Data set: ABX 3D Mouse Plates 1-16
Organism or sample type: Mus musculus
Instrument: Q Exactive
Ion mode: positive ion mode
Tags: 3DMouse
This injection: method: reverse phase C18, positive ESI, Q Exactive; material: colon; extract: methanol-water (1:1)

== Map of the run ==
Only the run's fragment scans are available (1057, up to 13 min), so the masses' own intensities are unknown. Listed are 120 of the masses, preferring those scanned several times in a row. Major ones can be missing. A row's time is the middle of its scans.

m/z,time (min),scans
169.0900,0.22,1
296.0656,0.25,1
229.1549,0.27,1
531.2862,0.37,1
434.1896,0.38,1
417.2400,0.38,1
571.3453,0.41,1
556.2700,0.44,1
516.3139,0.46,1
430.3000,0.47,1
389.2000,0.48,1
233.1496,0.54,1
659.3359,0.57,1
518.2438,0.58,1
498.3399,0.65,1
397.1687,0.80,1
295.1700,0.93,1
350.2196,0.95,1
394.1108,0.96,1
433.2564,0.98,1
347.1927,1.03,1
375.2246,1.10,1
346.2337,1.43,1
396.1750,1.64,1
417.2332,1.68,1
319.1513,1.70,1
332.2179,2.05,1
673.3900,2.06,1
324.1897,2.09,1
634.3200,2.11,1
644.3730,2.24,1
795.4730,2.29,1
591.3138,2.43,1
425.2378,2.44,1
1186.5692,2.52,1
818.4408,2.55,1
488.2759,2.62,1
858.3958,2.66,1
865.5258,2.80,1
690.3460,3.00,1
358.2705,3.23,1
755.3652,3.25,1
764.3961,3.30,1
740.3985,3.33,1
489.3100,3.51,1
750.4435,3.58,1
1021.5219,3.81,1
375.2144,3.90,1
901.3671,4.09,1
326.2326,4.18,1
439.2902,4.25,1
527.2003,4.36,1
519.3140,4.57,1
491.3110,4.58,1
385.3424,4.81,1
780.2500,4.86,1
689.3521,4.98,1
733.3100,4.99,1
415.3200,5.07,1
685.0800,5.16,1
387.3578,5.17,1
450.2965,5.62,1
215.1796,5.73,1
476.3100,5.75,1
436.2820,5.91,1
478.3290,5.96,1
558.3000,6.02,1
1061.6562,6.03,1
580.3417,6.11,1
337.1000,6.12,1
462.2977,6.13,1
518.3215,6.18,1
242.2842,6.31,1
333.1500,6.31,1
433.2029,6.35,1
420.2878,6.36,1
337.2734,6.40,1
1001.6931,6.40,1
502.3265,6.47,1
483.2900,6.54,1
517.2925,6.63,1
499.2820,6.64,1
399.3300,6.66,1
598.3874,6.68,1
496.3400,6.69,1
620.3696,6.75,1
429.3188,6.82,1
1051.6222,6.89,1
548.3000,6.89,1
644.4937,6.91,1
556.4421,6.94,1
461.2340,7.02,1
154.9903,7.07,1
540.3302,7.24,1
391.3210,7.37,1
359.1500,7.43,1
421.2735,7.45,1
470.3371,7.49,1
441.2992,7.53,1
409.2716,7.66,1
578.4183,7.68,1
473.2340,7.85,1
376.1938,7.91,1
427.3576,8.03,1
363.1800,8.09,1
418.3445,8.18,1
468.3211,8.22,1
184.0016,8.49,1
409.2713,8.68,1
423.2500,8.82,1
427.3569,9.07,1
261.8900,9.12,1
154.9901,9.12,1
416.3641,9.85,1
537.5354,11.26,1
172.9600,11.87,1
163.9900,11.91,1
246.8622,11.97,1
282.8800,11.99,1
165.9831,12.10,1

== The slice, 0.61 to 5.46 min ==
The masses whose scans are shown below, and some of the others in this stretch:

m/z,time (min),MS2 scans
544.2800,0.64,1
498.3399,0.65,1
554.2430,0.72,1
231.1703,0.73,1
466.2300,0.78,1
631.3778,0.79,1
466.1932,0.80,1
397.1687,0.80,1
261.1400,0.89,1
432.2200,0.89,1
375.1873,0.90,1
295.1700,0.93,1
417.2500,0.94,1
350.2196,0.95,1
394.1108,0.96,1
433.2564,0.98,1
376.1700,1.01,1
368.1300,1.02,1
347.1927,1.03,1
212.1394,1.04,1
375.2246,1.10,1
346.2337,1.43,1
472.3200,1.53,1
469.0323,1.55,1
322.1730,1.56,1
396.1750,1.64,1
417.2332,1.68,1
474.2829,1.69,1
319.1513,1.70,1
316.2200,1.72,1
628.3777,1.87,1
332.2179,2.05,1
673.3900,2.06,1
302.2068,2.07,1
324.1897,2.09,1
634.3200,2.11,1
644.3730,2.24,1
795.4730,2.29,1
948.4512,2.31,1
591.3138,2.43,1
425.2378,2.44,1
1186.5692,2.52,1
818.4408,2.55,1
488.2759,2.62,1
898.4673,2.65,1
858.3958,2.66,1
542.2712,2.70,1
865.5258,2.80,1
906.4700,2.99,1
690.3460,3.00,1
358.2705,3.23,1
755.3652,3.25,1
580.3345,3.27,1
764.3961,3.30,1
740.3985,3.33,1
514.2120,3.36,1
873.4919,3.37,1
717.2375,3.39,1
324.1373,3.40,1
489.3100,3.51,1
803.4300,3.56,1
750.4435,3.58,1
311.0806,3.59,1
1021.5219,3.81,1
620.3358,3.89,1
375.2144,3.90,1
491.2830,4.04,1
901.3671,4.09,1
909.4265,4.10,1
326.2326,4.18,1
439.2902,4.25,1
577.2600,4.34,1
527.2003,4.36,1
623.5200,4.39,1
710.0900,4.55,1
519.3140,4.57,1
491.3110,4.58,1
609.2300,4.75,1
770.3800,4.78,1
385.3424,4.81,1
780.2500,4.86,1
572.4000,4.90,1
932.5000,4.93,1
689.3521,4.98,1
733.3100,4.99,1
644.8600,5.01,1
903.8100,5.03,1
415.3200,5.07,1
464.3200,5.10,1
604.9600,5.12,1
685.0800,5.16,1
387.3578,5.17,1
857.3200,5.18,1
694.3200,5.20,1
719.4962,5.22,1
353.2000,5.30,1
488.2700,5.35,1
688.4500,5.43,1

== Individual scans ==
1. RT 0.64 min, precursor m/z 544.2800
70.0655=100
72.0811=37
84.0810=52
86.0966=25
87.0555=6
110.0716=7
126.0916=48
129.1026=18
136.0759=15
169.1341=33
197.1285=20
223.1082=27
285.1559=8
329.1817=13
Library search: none. Ranked ion formulas (unconfirmed): C24H42N5O7S+ 0.15. Small ions: 169.1341 C9H17N2O+, 136.0759 C8H10NO+, 129.1026 C6H13N2O+, 126.0916 C7H12NO+, 110.0716 C5H8N3+, 87.0555 C3H7N2O+, 86.0966 C5H12N+, 84.0810 C5H10N+, 72.0811 C4H10N+, 70.0655 C4H8N+.

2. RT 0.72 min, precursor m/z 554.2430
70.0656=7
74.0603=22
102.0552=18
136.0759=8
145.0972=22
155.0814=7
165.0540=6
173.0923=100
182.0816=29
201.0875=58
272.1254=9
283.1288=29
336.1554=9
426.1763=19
Likely formula C22H37N5O10 ([M+Na]+, ion C22H37N5NaO10+). This ion alone may not settle the call.
Peak formulas, by exact mass: 336.1554 C16H22N3O5+; 283.1288 C13H19N2O5+; 201.0875 C8H13N2O4+; 182.0816 C9H12NO3+; 173.0923 C7H13N2O3+; 165.0540 C9H9O3+; 155.0814 C7H11N2O2+; 145.0972 C6H13N2O2+; 136.0759 C8H10NO+; 102.0552 C4H8NO2+; 74.0603 C3H8NO+; 70.0656 C4H8N+

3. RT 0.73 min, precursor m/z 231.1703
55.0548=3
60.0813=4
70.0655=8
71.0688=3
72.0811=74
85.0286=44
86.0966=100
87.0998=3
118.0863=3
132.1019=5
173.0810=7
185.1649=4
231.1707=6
[M+H]+ of C11H22N2O3; a weak lead is ValylIsoleucine, CCC(C)C(NC(=O)C(N)C(C)C)C(=O)O or something close to it.
Peak formulas, by exact mass: 231.1707 C11H23N2O3+ precursor; 132.1019 C6H14NO2+ loss of C5H9NO; 86.0966 C5H12N+; 85.0286 C4H5O2+; 72.0811 C4H10N+; 70.0655 C4H8N+; 60.0813 C3H10N+

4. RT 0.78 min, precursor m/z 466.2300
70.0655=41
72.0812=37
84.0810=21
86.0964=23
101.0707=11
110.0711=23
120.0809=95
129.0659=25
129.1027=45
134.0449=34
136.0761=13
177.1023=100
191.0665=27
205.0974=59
Ion formula probably C21H32N5O7+. This ion alone may not settle the call.
Peak formulas, by exact mass: 205.0974 C11H13N2O2+; 191.0665 C6H11N2O5+; 177.1023 C10H13N2O+; 136.0761 C8H10NO+; 134.0449 C4H8NO4+; 129.1027 C6H13N2O+; 129.0659 C5H9N2O2+; 120.0809 C8H10N+; 110.0711 C5H8N3+; 101.0707 C4H9N2O+; 86.0964 C5H12N+; 84.0810 C5H10N+; 72.0812 C4H10N+; 70.0655 C4H8N+

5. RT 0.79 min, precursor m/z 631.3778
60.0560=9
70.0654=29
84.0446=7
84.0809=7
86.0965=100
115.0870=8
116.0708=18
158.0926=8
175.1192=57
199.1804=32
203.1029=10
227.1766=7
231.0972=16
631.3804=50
Likely formula C27H50N8O9 ([M+H]+, ion C27H51N8O9+). Likely class: Polypeptides.
Peak formulas, by exact mass: 631.3804 C27H51N8O9+ precursor; 231.0972 C9H15N2O5+; 227.1766 C12H23N2O2+; 203.1029 C8H15N2O4+; 199.1804 C11H23N2O+; 175.1192 C6H15N4O2+; 158.0926 C6H12N3O2+; 116.0708 C5H10NO2+; 115.0870 C5H11N2O+; 86.0965 C5H12N+; 84.0809 C5H10N+; 84.0446 C4H6NO+; 70.0654 C4H8N+

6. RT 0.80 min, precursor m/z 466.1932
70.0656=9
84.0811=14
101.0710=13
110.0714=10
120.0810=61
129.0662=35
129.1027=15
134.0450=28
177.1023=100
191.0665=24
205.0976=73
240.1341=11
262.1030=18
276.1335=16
[M+H]+ of C20H27N5O8; a weak lead is CC(NC(=O)C(Cc1ccccc1)NC(=O)CN)C(=O)NCC(=O)NC(CC(=O)O)C(=O)O or something close to it. Likely class: Polypeptides. This scan alone may not settle the call.
Peak formulas, by exact mass: 262.1030 C9H16N3O6+; 240.1341 C11H18N3O3+; 205.0976 C11H13N2O2+; 191.0665 C6H11N2O5+; 177.1023 C10H13N2O+; 134.0450 C4H8NO4+; 129.1027 C6H13N2O+; 129.0662 C5H9N2O2+; 120.0810 C8H10N+; 110.0714 C5H8N3+; 101.0710 C4H9N2O+; 84.0811 C5H10N+; 70.0656 C4H8N+

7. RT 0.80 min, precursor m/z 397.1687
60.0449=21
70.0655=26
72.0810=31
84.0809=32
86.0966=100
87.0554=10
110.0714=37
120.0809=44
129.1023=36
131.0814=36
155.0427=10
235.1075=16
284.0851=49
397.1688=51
Ion formula probably C15H26N4NaO7+.
Peak formulas, by exact mass: 397.1688 C15H26N4NaO7+ precursor; 284.0851 C9H15N3NaO6+; 235.1075 C12H15N2O3+; 155.0427 C4H8N2NaO3+; 131.0814 C5H11N2O2+; 129.1023 C6H13N2O+; 120.0809 C8H10N+; 110.0714 C5H8N3+; 87.0554 C3H7N2O+; 86.0966 C5H12N+; 84.0809 C5H10N+; 72.0810 C4H10N+; 70.0655 C4H8N+; 60.0449 C2H6NO+

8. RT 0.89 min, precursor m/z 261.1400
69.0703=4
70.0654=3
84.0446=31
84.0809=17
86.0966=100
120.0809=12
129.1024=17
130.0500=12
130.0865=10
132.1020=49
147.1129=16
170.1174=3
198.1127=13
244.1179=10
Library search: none. Formula: undetermined. Small ions: 147.1129 C6H15N2O2+, 132.1020 C6H14NO2+, 130.0865 C6H12NO2+, 129.1024 C6H13N2O+, 86.0966 C5H12N+, 84.0809 C5H10N+, 84.0446 C4H6NO+.

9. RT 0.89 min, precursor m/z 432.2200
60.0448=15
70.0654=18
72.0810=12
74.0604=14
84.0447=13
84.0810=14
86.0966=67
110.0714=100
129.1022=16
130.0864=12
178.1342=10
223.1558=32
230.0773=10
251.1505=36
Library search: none. Formula: undetermined. Small ions: 130.0864 C6H12NO2+, 129.1022 C6H13N2O+, 110.0714 C5H8N3+, 86.0966 C5H12N+, 84.0810 C5H10N+, 84.0447 C4H6NO+, 74.0604 C3H8NO+, 72.0810 C4H10N+, 70.0654 C4H8N+, 60.0448 C2H6NO+.

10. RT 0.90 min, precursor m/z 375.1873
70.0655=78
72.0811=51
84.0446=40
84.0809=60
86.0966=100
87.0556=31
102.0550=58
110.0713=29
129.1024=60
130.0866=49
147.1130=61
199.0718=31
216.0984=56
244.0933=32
Likely formula C15H26N4O7 ([M+H]+, ion C15H27N4O7+). This scan alone may not settle the call.
Candidates for C15H26N4O7 [M+H]+, with the chance of each: 8% Asn-Glu-Ile, CCC(C)C(NC(=O)C(CCC(=O)O)NC(=O)C(N)CC(N)=O)C(=O)O; 6% Asn-Glu-Leu, CC(C)CC(NC(=O)C(CCC(=O)O)NC(=O)C(N)CC(N)=O)C(=O)O; 86% not listed
Peak formulas, by exact mass: 244.0933 C9H14N3O5+; 216.0984 C8H14N3O4+; 199.0718 C8H11N2O4+; 147.1130 C6H15N2O2+; 130.0866 C6H12NO2+; 129.1024 C6H13N2O+; 110.0713 C5H8N3+; 102.0550 C4H8NO2+; 87.0556 C3H7N2O+; 86.0966 C5H12N+; 84.0809 C5H10N+; 84.0446 C4H6NO+; 72.0811 C4H10N+; 70.0655 C4H8N+

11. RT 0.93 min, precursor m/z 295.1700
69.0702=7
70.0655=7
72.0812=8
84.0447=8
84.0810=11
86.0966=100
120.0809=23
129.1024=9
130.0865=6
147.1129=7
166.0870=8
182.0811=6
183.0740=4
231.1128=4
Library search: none. Formula: undetermined. Small ions: 147.1129 C6H15N2O2+, 130.0865 C6H12NO2+, 129.1024 C6H13N2O+, 120.0809 C8H10N+, 86.0966 C5H12N+, 84.0810 C5H10N+, 84.0447 C4H6NO+, 72.0812 C4H10N+, 70.0655 C4H8N+, 69.0702 C5H9+.

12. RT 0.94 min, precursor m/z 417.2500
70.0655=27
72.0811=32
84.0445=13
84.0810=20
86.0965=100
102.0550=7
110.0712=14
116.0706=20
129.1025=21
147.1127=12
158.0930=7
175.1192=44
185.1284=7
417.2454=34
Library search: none. Ranked ion formulas (unconfirmed): C22H33N4O4+ 0.24. Small ions: 147.1127 C6H15N2O2+, 129.1025 C6H13N2O+, 116.0706 C5H10NO2+, 110.0712 C5H8N3+, 102.0550 C4H8NO2+, 86.0965 C5H12N+, 84.0810 C5H10N+, 84.0445 C4H6NO+, 72.0811 C4H10N+, 70.0655 C4H8N+.

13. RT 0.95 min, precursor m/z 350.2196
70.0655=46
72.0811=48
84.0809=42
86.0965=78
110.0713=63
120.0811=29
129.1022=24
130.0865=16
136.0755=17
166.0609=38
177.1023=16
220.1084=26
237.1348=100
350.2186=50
Ion formula probably C17H28N5O3+.
Peak formulas, by exact mass: 350.2186 C17H28N5O3+ precursor; 237.1348 C11H17N4O2+; 220.1084 C11H14N3O2+; 177.1023 C10H13N2O+; 166.0609 C7H8N3O2+; 136.0755 C8H10NO+; 130.0865 C6H12NO2+; 129.1022 C6H13N2O+; 120.0811 C8H10N+; 110.0713 C5H8N3+; 86.0965 C5H12N+; 84.0809 C5H10N+; 72.0811 C4H10N+; 70.0655 C4H8N+

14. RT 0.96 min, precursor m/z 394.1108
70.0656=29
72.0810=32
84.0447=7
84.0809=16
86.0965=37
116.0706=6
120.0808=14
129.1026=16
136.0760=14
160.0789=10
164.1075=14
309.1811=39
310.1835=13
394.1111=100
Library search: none. Formula: undetermined. Small ions: 164.1075 C10H14NO+, 136.0760 C8H10NO+, 129.1026 C6H13N2O+, 120.0808 C8H10N+, 116.0706 C5H10NO2+, 86.0965 C5H12N+, 84.0809 C5H10N+, 84.0447 C4H6NO+, 72.0810 C4H10N+, 70.0656 C4H8N+.

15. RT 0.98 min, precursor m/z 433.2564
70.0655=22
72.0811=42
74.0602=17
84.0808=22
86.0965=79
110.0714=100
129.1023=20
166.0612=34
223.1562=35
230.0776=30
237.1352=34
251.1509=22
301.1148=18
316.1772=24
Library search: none. Formula: undetermined. Small ions: 129.1023 C6H13N2O+, 110.0714 C5H8N3+, 86.0965 C5H12N+, 84.0808 C5H10N+, 74.0602 C3H8NO+, 72.0811 C4H10N+, 70.0655 C4H8N+.

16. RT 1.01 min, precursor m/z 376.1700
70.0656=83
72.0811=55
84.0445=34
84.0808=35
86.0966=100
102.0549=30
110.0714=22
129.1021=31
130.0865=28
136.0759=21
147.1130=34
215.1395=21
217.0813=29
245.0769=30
Likely formula C15H25N3O8 ([M+H]+, ion C15H26N3O8+). Likely class: Polypeptides.
Candidates for C15H25N3O8 [M+H]+, with the chance of each: 12% Asp-Glu-Ile, CCC(C)C(NC(=O)C(CCC(=O)O)NC(=O)C(N)CC(=O)O)C(=O)O; 10% Asp-Glu-Leu, CC(C)CC(NC(=O)C(CCC(=O)O)NC(=O)C(N)CC(=O)O)C(=O)O; 3% Glu-Asp-Leu, CC(C)CC(NC(=O)C(CC(=O)O)NC(=O)C(N)CCC(=O)O)C(=O)O; 75% not listed
Peak formulas, by exact mass: 245.0769 C9H13N2O6+; 217.0813 C8H13N2O5+; 215.1395 C10H19N2O3+; 147.1130 C6H15N2O2+; 136.0759 C8H10NO+; 130.0865 C6H12NO2+; 129.1021 C6H13N2O+; 110.0714 C5H8N3+; 102.0549 C4H8NO2+; 86.0966 C5H12N+; 84.0808 C5H10N+; 84.0445 C4H6NO+; 72.0811 C4H10N+; 70.0656 C4H8N+

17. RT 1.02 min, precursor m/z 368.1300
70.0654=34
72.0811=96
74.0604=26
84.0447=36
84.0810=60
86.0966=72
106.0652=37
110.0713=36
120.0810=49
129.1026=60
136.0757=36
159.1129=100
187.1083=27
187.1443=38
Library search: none. Ranked ion formulas (unconfirmed): C12H22N3O10+ 0.67. The first would be C12H21N3O10 as [M+H]+. Assuming C12H22N3O10+: fragment formulas: 187.1443 C9H19N2O2+, 187.1083 C8H15N2O3+, 159.1129 C7H15N2O2+, 136.0757 C8H10NO+, 129.1026 C6H13N2O+, 120.0810 C8H10N+, 110.0713 C5H8N3+, 106.0652 C7H8N+, 86.0966 C5H12N+, 84.0810 C5H10N+, 84.0447 C4H6NO+, 74.0604 C3H8NO+, 72.0811 C4H10N+, 70.0654 C4H8N+.

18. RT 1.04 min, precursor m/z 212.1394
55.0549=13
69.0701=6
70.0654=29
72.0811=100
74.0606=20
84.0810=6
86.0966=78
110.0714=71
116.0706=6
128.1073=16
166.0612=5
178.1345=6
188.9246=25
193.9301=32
Ion formula probably C10H18N3O2+.
Peak formulas, by exact mass: 128.1073 C7H14NO+ loss of C3H4N2O; 116.0706 C5H10NO2+ loss of C5H8N2; 110.0714 C5H8N3+; 86.0966 C5H12N+; 84.0810 C5H10N+; 74.0606 C3H8NO+; 72.0811 C4H10N+; 70.0654 C4H8N+; 69.0701 C5H9+; 55.0549 C4H7+

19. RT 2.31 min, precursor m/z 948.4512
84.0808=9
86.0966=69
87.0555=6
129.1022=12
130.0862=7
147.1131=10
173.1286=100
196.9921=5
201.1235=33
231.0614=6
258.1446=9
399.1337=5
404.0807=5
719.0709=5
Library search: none. Formula: undetermined. Small ions: 173.1286 C8H17N2O2+, 147.1131 C6H15N2O2+, 130.0862 C6H12NO2+, 129.1022 C6H13N2O+, 87.0555 C3H7N2O+, 86.0966 C5H12N+, 84.0808 C5H10N+.

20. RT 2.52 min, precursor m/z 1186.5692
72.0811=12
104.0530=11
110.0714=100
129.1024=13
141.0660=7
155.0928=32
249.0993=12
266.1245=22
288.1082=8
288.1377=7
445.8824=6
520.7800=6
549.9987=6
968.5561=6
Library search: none. Formula: undetermined. Small ions: 155.0928 C6H11N4O+, 141.0660 C6H9N2O2+, 129.1024 C6H13N2O+, 110.0714 C5H8N3+, 72.0811 C4H10N+.

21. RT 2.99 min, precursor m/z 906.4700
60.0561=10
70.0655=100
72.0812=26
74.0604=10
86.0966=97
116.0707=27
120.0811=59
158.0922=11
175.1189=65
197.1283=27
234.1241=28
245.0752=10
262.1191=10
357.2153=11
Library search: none. Formula: undetermined. Small ions: 158.0922 C6H12N3O2+, 120.0811 C8H10N+, 116.0707 C5H10NO2+, 86.0966 C5H12N+, 74.0604 C3H8NO+, 72.0812 C4H10N+, 70.0655 C4H8N+.

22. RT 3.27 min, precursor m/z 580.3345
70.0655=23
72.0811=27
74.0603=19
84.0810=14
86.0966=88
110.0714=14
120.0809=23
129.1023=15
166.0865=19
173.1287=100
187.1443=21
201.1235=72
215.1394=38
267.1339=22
Ion formula probably C28H46N5O8+. This ion alone may not settle the call.
Peak formulas, by exact mass: 267.1339 C13H19N2O4+; 215.1394 C10H19N2O3+; 201.1235 C9H17N2O3+; 187.1443 C9H19N2O2+; 173.1287 C8H17N2O2+; 166.0865 C9H12NO2+; 129.1023 C6H13N2O+; 120.0809 C8H10N+; 110.0714 C5H8N3+; 86.0966 C5H12N+; 84.0810 C5H10N+; 74.0603 C3H8NO+; 72.0811 C4H10N+; 70.0655 C4H8N+

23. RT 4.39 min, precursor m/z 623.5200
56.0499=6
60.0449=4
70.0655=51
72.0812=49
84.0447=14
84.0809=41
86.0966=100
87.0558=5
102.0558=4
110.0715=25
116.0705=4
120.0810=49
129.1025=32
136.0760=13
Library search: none. Ranked ion formulas (unconfirmed): C33H71N2O8+ 0.11. Small ions: 136.0760 C8H10NO+, 129.1025 C6H13N2O+, 120.0810 C8H10N+, 110.0715 C5H8N3+, 86.0966 C5H12N+, 84.0809 C5H10N+, 84.0447 C4H6NO+, 72.0812 C4H10N+, 70.0655 C4H8N+, 56.0499 C3H6N+.

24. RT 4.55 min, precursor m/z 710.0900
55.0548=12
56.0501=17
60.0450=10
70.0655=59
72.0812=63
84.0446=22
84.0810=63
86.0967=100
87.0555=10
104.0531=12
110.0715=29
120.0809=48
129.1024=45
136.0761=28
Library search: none. Formula: undetermined. Small ions: 136.0761 C8H10NO+, 129.1024 C6H13N2O+, 120.0809 C8H10N+, 110.0715 C5H8N3+, 87.0555 C3H7N2O+, 86.0967 C5H12N+, 84.0810 C5H10N+, 84.0446 C4H6NO+, 72.0812 C4H10N+, 70.0655 C4H8N+, 60.0450 C2H6NO+, 56.0501 C3H6N+, 55.0548 C4H7+.

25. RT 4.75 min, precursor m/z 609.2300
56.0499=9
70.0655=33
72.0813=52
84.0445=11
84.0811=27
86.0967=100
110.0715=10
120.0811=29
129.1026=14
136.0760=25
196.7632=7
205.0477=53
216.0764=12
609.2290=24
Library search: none. Formula: undetermined. Small ions: 136.0760 C8H10NO+, 129.1026 C6H13N2O+, 120.0811 C8H10N+, 110.0715 C5H8N3+, 86.0967 C5H12N+, 84.0811 C5H10N+, 84.0445 C4H6NO+, 72.0813 C4H10N+, 70.0655 C4H8N+, 56.0499 C3H6N+.

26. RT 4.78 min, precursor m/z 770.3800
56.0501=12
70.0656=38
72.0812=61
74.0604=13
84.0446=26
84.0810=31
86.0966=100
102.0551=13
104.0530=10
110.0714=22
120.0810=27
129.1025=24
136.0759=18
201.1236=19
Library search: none. Formula: undetermined. Small ions: 136.0759 C8H10NO+, 129.1025 C6H13N2O+, 120.0810 C8H10N+, 110.0714 C5H8N3+, 102.0551 C4H8NO2+, 86.0966 C5H12N+, 84.0810 C5H10N+, 84.0446 C4H6NO+, 74.0604 C3H8NO+, 72.0812 C4H10N+, 70.0656 C4H8N+, 56.0501 C3H6N+.

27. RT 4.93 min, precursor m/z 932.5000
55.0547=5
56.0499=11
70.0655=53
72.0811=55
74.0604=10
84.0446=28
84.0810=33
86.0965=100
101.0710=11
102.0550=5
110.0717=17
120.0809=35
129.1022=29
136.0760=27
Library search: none. Formula: undetermined. Small ions: 136.0760 C8H10NO+, 129.1022 C6H13N2O+, 120.0809 C8H10N+, 110.0717 C5H8N3+, 102.0550 C4H8NO2+, 101.0710 C4H9N2O+, 86.0965 C5H12N+, 84.0810 C5H10N+, 84.0446 C4H6NO+, 74.0604 C3H8NO+, 72.0811 C4H10N+, 70.0655 C4H8N+, 56.0499 C3H6N+, 55.0547 C4H7+.

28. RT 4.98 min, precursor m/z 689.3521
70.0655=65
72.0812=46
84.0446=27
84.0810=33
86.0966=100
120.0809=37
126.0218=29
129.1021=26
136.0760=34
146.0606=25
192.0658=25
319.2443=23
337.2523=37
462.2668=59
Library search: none. Formula: undetermined. Small ions: 136.0760 C8H10NO+, 129.1021 C6H13N2O+, 120.0809 C8H10N+, 86.0966 C5H12N+, 84.0810 C5H10N+, 84.0446 C4H6NO+, 72.0812 C4H10N+, 70.0655 C4H8N+.

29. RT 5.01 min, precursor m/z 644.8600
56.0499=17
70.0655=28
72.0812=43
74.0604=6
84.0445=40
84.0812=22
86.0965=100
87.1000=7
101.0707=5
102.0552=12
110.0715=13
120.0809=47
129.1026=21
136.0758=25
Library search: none. Formula: undetermined. Small ions: 136.0758 C8H10NO+, 129.1026 C6H13N2O+, 120.0809 C8H10N+, 110.0715 C5H8N3+, 102.0552 C4H8NO2+, 86.0965 C5H12N+, 84.0812 C5H10N+, 84.0445 C4H6NO+, 74.0604 C3H8NO+, 72.0812 C4H10N+, 70.0655 C4H8N+, 56.0499 C3H6N+.

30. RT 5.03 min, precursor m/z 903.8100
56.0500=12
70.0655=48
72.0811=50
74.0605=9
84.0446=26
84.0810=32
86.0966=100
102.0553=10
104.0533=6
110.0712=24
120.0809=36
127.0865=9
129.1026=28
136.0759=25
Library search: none. Formula: undetermined. Small ions: 136.0759 C8H10NO+, 129.1026 C6H13N2O+, 127.0865 C6H11N2O+, 120.0809 C8H10N+, 110.0712 C5H8N3+, 102.0553 C4H8NO2+, 86.0966 C5H12N+, 84.0810 C5H10N+, 84.0446 C4H6NO+, 74.0605 C3H8NO+, 72.0811 C4H10N+, 70.0655 C4H8N+, 56.0500 C3H6N+.

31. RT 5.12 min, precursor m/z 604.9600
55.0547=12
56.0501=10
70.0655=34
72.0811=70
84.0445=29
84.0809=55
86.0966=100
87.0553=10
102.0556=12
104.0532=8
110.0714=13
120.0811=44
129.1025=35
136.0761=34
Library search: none. Formula: undetermined. Small ions: 136.0761 C8H10NO+, 129.1025 C6H13N2O+, 120.0811 C8H10N+, 110.0714 C5H8N3+, 102.0556 C4H8NO2+, 87.0553 C3H7N2O+, 86.0966 C5H12N+, 84.0809 C5H10N+, 84.0445 C4H6NO+, 72.0811 C4H10N+, 70.0655 C4H8N+, 56.0501 C3H6N+, 55.0547 C4H7+.

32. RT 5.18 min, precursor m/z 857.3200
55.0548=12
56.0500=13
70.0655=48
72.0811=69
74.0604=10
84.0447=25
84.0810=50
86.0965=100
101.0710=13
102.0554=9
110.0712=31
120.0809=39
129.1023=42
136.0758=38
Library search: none. Formula: undetermined. Small ions: 136.0758 C8H10NO+, 129.1023 C6H13N2O+, 120.0809 C8H10N+, 110.0712 C5H8N3+, 102.0554 C4H8NO2+, 101.0710 C4H9N2O+, 86.0965 C5H12N+, 84.0810 C5H10N+, 84.0447 C4H6NO+, 74.0604 C3H8NO+, 72.0811 C4H10N+, 70.0655 C4H8N+, 56.0500 C3H6N+, 55.0548 C4H7+.

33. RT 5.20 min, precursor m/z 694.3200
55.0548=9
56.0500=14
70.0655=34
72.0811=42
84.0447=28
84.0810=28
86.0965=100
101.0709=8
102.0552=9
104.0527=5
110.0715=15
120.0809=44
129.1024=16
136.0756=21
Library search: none. Formula: undetermined. Small ions: 136.0756 C8H10NO+, 129.1024 C6H13N2O+, 120.0809 C8H10N+, 110.0715 C5H8N3+, 102.0552 C4H8NO2+, 101.0709 C4H9N2O+, 86.0965 C5H12N+, 84.0810 C5H10N+, 84.0447 C4H6NO+, 72.0811 C4H10N+, 70.0655 C4H8N+, 56.0500 C3H6N+, 55.0548 C4H7+.

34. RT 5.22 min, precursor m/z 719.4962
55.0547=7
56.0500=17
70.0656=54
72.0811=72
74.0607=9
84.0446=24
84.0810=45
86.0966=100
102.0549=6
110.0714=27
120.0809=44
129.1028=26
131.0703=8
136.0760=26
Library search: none. Formula: undetermined. Small ions: 136.0760 C8H10NO+, 131.0703 C6H11O3+, 129.1028 C6H13N2O+, 120.0809 C8H10N+, 110.0714 C5H8N3+, 102.0549 C4H8NO2+, 86.0966 C5H12N+, 84.0810 C5H10N+, 84.0446 C4H6NO+, 74.0607 C3H8NO+, 72.0811 C4H10N+, 70.0656 C4H8N+, 56.0500 C3H6N+, 55.0547 C4H7+.

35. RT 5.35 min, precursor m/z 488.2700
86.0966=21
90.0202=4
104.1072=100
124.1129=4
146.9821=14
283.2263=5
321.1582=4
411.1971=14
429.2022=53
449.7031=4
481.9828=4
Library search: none. Formula: undetermined. Small ions: 104.1072 C5H14NO+, 86.0966 C5H12N+.

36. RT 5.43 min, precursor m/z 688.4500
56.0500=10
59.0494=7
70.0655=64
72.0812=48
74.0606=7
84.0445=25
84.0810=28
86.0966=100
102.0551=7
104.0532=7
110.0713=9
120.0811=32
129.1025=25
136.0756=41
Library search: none. Formula: undetermined. Small ions: 136.0756 C8H10NO+, 129.1025 C6H13N2O+, 120.0811 C8H10N+, 110.0713 C5H8N3+, 102.0551 C4H8NO2+, 86.0966 C5H12N+, 84.0810 C5H10N+, 84.0445 C4H6NO+, 74.0606 C3H8NO+, 72.0812 C4H10N+, 70.0655 C4H8N+, 59.0494 C3H7O+, 56.0500 C3H6N+.

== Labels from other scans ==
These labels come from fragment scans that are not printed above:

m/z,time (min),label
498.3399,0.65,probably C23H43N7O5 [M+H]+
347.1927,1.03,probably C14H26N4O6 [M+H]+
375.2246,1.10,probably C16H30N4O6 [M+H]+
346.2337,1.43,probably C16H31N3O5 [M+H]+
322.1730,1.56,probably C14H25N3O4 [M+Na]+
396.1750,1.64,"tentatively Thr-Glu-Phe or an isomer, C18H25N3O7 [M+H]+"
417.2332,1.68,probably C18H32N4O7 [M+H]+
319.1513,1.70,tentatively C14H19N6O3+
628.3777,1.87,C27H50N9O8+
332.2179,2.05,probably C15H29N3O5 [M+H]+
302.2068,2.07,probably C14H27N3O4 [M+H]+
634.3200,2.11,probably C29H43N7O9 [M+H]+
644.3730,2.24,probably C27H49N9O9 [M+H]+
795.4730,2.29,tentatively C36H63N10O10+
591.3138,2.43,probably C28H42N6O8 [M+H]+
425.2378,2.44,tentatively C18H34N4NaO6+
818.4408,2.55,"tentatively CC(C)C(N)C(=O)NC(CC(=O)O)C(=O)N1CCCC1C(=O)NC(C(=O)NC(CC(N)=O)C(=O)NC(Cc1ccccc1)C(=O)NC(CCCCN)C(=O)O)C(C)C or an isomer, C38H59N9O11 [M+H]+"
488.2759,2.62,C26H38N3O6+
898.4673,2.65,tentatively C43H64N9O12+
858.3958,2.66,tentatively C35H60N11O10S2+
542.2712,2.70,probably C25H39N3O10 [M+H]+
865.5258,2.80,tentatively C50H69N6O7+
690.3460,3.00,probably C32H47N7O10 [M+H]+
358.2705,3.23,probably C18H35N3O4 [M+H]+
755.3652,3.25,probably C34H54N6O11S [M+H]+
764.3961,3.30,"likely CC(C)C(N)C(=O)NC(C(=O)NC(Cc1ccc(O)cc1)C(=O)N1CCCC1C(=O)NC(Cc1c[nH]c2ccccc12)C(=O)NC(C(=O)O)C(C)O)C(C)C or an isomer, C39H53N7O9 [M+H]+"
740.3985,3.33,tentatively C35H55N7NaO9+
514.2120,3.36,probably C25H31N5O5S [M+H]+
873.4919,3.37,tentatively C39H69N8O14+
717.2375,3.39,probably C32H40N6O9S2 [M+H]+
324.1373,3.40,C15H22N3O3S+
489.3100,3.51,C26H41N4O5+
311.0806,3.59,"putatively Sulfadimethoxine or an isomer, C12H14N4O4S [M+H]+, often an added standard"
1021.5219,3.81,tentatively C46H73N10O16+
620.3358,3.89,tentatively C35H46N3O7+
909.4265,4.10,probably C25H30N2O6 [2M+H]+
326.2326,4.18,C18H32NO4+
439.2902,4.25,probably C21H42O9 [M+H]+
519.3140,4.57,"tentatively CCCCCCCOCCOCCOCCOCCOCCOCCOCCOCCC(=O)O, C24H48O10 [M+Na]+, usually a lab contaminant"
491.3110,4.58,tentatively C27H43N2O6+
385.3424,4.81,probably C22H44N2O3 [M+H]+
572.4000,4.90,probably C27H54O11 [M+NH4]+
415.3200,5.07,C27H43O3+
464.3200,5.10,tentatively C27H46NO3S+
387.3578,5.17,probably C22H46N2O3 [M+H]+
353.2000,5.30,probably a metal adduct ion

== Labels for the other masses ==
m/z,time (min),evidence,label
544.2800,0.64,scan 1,unlabelled
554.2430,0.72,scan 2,probably C22H37N5O10 [M+Na]+
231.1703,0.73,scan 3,"tentatively ValylIsoleucine or an isomer, C11H22N2O3 [M+H]+"
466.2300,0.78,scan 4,tentatively C21H32N5O7+
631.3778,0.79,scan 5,probably C27H50N8O9 [M+H]+
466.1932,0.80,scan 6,"tentatively CC(NC(=O)C(Cc1ccccc1)NC(=O)CN)C(=O)NCC(=O)NC(CC(=O)O)C(=O)O or an isomer, C20H27N5O8 [M+H]+"
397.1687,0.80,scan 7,tentatively C15H26N4NaO7+
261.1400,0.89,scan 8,unlabelled
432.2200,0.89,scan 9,unlabelled
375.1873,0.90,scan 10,probably C15H26N4O7 [M+H]+
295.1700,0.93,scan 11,unlabelled
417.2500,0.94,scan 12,unlabelled
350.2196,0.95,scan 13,tentatively C17H28N5O3+
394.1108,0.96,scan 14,unlabelled
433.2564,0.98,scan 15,unlabelled
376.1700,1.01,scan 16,probably C15H25N3O8 [M+H]+
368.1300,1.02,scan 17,unlabelled
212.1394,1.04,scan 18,tentatively C10H18N3O2+
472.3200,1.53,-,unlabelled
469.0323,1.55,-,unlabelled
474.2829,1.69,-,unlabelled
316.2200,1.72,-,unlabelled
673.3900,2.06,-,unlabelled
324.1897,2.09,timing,probably [M+Na]+ of the molecule that gives 302.2068 (C14H27N3O4)
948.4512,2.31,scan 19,unlabelled
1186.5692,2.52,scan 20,unlabelled
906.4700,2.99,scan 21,unlabelled
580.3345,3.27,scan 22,tentatively C28H46N5O8+
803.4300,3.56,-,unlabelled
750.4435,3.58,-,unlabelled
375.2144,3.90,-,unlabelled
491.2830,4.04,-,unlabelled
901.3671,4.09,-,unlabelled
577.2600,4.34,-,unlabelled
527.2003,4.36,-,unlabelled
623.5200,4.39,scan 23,unlabelled
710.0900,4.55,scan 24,unlabelled
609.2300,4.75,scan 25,unlabelled
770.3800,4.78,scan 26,unlabelled
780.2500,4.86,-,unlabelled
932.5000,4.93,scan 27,unlabelled
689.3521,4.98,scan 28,unlabelled
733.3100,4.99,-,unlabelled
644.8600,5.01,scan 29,unlabelled
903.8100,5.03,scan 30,unlabelled
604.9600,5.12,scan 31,unlabelled
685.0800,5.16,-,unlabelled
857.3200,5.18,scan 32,unlabelled
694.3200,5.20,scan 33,unlabelled
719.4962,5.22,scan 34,unlabelled
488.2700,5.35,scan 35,unlabelled
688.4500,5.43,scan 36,unlabelled

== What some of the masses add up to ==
- At 2.07 min, 2 masses probably come from one molecule, C14H27N3O4: 302.2068 [M+H]+ and 324.1897 [M+Na]+.